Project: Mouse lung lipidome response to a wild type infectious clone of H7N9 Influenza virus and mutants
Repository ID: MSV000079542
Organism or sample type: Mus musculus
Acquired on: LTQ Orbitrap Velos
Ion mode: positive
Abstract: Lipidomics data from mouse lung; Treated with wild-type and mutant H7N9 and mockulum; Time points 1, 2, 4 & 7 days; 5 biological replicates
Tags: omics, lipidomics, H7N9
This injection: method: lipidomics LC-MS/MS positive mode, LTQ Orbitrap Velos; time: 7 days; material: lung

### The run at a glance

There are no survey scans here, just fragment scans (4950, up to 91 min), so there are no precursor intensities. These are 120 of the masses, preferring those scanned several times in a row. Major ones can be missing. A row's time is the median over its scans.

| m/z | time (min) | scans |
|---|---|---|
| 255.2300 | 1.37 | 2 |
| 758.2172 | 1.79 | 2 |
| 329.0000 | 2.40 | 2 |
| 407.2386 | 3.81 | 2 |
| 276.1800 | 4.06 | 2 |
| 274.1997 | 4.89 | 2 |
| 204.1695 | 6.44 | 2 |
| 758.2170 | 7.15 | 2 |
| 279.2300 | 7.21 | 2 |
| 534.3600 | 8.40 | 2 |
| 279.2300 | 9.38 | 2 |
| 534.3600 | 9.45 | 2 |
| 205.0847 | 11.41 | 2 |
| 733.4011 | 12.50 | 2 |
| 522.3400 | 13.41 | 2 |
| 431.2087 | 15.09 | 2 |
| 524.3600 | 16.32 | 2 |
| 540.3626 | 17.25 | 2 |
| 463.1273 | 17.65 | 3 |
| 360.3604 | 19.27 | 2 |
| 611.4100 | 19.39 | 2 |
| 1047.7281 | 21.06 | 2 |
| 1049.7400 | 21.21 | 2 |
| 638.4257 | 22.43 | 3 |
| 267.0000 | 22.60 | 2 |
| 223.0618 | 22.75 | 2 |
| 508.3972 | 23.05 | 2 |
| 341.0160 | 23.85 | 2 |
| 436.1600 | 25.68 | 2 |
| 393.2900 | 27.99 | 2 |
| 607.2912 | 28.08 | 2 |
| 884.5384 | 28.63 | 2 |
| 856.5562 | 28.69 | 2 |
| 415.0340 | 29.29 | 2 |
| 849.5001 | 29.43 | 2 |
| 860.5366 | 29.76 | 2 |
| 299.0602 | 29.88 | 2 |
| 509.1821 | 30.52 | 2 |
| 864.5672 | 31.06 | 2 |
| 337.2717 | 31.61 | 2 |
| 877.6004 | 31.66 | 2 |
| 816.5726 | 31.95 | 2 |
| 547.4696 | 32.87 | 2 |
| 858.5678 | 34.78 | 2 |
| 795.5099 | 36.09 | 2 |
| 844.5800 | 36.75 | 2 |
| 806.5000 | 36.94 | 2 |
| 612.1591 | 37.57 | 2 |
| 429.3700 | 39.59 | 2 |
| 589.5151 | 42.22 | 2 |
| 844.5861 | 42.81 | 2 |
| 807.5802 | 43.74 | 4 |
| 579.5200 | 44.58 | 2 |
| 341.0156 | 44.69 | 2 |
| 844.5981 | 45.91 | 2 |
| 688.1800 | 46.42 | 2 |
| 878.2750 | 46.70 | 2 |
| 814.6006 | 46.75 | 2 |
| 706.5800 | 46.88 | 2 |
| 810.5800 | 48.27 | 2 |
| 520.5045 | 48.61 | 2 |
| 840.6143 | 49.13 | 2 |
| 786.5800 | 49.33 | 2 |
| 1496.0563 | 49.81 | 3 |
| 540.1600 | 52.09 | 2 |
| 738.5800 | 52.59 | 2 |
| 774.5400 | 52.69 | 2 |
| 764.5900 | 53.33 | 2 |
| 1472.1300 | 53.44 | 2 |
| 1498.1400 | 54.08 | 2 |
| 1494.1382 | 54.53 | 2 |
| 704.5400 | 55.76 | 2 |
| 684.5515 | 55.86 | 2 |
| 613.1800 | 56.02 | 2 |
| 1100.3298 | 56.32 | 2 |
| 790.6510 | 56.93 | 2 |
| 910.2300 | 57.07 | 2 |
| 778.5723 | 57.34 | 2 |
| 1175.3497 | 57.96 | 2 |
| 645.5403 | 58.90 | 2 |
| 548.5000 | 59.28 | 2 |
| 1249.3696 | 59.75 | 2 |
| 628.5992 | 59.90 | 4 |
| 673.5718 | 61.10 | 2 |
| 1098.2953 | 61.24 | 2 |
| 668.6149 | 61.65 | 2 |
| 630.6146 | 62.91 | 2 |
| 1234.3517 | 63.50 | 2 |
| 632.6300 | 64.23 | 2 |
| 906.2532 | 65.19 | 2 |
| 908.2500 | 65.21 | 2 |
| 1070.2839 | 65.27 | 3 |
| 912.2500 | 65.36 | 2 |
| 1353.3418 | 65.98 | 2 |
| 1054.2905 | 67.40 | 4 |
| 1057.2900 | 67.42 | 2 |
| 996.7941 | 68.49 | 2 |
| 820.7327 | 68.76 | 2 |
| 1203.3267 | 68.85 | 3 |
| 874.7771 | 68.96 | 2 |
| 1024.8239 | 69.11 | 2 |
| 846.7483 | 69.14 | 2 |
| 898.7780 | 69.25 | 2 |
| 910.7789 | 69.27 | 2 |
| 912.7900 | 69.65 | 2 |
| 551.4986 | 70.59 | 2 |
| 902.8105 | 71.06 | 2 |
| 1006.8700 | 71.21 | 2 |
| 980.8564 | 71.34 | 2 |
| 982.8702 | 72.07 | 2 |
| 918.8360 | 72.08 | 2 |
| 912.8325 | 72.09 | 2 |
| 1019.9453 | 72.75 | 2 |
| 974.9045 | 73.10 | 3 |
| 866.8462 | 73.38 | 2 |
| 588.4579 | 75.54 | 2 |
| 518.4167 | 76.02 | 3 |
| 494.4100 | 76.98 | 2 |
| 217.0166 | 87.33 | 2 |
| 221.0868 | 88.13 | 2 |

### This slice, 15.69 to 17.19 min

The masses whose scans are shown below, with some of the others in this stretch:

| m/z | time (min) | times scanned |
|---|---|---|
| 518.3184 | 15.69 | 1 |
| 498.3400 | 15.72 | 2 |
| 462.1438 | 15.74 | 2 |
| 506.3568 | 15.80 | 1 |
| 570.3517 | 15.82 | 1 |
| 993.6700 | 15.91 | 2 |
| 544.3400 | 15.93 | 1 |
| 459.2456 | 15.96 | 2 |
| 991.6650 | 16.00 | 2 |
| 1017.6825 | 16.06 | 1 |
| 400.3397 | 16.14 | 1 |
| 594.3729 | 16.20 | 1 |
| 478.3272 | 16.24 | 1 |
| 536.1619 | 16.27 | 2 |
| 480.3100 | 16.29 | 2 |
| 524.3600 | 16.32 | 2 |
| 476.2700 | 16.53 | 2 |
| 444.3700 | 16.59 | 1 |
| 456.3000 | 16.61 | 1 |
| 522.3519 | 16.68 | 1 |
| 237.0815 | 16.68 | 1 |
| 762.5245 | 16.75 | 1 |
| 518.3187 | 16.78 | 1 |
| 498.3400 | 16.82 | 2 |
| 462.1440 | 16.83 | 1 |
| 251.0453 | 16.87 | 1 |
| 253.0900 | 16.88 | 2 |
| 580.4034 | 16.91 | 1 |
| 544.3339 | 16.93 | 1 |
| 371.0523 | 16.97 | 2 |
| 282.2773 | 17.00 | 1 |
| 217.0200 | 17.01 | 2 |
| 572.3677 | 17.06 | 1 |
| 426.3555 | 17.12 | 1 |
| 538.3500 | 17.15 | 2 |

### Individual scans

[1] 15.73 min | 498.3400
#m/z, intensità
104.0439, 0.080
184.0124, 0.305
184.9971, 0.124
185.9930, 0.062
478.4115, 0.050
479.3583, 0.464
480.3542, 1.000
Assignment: Ion formula probably C27H48NO7+. This scan alone may not settle the call. Much of the strong signal is not assigned to this ion.

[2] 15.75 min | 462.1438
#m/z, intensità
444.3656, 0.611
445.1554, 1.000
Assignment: Likely siloxane background ion. This scan alone may not settle the call. Estimated probability 0.93.

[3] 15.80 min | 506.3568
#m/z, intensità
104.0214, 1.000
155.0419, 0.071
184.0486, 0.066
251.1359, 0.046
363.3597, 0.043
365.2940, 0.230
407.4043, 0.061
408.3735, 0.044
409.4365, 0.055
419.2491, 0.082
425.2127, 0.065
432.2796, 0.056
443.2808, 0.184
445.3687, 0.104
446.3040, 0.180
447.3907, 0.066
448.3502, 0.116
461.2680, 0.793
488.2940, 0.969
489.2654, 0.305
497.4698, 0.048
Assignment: Ion formula probably C26H53NO6P+. Much of the strong signal is not assigned to this ion.

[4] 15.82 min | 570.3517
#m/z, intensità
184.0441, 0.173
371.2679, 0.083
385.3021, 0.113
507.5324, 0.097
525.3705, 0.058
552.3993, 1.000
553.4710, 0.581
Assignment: Composition C30H53NO7P+; not identified further. This scan alone may not settle the call. Much of the strong signal is not assigned to this ion.

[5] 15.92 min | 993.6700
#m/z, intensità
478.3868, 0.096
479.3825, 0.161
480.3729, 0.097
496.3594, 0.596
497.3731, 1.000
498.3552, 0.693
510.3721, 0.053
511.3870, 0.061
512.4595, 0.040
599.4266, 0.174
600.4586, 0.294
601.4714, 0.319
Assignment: Ion formula probably C48H101N2O14P2+. What was isolated is the M+2 isotope of that ion. Estimated probability 0.60.

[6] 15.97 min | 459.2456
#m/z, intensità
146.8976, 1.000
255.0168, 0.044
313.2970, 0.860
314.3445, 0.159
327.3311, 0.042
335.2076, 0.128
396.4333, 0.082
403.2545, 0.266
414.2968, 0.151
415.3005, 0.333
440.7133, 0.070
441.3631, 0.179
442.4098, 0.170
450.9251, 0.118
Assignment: Ion formula probably C21H41NaO7P+. This scan alone may not settle the call.

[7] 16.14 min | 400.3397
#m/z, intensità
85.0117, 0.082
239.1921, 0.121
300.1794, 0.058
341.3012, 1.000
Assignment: Composition C23H46NO4+; not identified further. This scan alone may not settle the call. Much of the strong signal is not assigned to this ion.

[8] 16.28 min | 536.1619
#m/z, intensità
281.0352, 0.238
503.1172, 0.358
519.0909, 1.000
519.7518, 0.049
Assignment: Likely siloxane background ion. This scan alone may not settle the call. Estimated probability 0.93.

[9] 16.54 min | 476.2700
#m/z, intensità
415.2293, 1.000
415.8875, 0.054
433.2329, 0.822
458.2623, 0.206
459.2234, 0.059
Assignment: Composition C21H44NNaO7P+; not identified further. This scan alone may not settle the call.

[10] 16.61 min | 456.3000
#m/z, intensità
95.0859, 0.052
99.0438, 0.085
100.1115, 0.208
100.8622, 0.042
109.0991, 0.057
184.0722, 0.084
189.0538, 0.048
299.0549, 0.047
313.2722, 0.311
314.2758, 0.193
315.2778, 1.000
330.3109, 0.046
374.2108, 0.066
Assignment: Small ions: 100.1115 C6H14N+, 99.0438 C5H7O2+. No confident formula. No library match.

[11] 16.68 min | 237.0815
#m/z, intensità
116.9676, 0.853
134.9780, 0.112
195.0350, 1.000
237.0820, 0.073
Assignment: Likely inorganic or metal-containing ion. Estimated probability 0.93.

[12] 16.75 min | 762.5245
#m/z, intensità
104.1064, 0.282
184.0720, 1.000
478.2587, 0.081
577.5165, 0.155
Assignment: Ion C40H77NO10P+, likely [M+H]+ of C40H76NO10P; structure open. Estimated probability 0.86. Likely class: Glycerophospholipids.
Peaks: 577.5165 C37H69O4+; 184.0720 C5H15NO4P+; 104.1064 C5H14NO+

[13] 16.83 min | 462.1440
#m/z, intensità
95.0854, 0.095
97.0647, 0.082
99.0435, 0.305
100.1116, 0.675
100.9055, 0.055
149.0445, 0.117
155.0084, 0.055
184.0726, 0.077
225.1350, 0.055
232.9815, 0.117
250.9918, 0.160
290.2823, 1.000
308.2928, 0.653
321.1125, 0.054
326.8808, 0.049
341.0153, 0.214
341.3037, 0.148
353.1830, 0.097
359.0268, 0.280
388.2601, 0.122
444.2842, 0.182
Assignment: Small ions: 100.1116 C6H14N+, 99.0435 C5H7O2+, 97.0647 C6H9O+, 95.0854 C7H11+. No confident formula. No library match.

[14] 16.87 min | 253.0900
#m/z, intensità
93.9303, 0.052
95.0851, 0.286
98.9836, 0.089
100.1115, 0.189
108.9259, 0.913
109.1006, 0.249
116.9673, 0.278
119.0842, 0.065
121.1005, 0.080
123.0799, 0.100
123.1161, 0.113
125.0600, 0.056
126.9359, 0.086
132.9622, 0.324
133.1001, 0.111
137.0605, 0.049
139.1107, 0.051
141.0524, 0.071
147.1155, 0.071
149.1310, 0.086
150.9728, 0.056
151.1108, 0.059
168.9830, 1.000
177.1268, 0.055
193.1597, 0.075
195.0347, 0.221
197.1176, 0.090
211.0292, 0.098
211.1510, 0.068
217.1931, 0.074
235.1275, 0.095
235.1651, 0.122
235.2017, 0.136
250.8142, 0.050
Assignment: Small ions: 151.1108 C10H15O+, 133.1001 C10H13+, 123.1161 C9H15+, 123.0799 C8H11O+, 121.1005 C9H13+, 119.0842 C9H11+, 109.1006 C8H13+, 95.0851 C7H11+. No confident formula. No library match.

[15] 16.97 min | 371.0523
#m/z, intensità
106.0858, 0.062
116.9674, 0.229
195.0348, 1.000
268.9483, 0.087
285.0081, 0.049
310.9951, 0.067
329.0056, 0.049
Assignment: Likely metal adduct ion. Estimated probability 0.78.

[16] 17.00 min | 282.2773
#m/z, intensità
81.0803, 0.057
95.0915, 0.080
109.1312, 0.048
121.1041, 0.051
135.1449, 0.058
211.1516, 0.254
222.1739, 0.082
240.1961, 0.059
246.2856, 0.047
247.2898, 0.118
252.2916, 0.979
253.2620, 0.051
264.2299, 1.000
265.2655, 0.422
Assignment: Ion formula probably C18H36NO+. Much of the strong signal is not assigned to this ion.

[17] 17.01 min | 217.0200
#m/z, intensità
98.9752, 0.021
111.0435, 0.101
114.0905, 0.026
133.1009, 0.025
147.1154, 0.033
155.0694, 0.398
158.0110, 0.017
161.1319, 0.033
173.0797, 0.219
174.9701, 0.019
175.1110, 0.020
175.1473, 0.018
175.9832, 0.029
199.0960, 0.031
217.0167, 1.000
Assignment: No confident formula. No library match.

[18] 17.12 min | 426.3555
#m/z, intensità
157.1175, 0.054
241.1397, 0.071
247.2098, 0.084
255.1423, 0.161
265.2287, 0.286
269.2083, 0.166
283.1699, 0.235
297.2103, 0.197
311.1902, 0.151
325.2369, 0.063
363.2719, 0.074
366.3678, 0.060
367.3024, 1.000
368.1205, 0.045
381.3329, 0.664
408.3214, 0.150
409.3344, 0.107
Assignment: Ion formula probably C25H48NO4+. This scan alone may not settle the call. Much of the strong signal is not assigned to this ion.

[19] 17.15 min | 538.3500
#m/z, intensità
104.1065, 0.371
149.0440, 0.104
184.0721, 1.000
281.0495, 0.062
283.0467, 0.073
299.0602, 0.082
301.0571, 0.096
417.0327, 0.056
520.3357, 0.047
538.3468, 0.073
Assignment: Probably LPC 18:1;O, C26H52NO8P, as [M+H]+. Estimated probability 0.89.
Peaks: 538.3468 C26H53NO8P+ precursor; 520.3357 C26H51NO7P+ (loss of H2O); 184.0721 C5H15NO4P+; 149.0440 C5H9O5+; 104.1065 C5H14NO+

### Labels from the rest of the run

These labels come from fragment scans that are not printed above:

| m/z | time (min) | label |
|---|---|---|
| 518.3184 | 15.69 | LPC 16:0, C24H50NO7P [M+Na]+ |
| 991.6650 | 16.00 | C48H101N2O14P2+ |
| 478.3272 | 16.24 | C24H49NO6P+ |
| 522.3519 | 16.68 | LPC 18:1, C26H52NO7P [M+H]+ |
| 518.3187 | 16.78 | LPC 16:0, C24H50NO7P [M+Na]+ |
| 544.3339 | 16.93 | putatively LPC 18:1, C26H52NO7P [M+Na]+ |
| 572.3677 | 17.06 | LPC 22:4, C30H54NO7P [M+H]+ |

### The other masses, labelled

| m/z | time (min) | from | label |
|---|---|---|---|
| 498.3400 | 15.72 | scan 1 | tentatively C27H48NO7+ (the spectrum may be mixed) |
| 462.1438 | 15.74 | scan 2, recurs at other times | probably a siloxane background ion (perhaps background, or a peak's tail) |
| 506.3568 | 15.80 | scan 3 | tentatively C26H53NO6P+ (the spectrum may be mixed) |
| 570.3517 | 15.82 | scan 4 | probably C30H53NO7P+ (the spectrum may be mixed) |
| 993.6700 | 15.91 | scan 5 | perhaps an isotope peak of C48H101N2O14P2+ |
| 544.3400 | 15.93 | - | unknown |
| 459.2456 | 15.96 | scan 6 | tentatively C21H41NaO7P+ |
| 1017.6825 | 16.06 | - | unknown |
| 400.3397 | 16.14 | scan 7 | probably C23H46NO4+ (the spectrum may be mixed) |
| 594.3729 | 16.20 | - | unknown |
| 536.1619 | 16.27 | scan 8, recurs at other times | probably a siloxane background ion (perhaps background, or a peak's tail) |
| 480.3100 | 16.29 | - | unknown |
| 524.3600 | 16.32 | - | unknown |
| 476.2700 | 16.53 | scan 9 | probably C21H44NNaO7P+ |
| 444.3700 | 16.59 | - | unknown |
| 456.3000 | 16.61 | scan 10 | unknown |
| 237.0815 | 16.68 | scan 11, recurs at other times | probably an inorganic or metal-containing ion (perhaps background, or a peak's tail) |
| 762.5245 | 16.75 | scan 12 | probably C40H76NO10P [M+H]+ |
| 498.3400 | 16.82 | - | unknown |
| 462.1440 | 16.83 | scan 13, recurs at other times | unknown (perhaps background, or a peak's tail) |
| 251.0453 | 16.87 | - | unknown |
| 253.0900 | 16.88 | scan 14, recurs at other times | unknown (perhaps background, or a peak's tail) |
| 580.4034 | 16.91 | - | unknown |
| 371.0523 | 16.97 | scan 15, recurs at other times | probably a metal adduct ion (perhaps background, or a peak's tail) |
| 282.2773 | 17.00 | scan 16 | tentatively C18H36NO+ (the spectrum may be mixed) |
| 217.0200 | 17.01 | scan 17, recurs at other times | unknown (perhaps background, or a peak's tail) |
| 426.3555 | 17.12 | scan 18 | tentatively C25H48NO4+ (the spectrum may be mixed) |
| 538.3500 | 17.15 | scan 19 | likely LPC 18:1;O, C26H52NO8P [M+H]+ |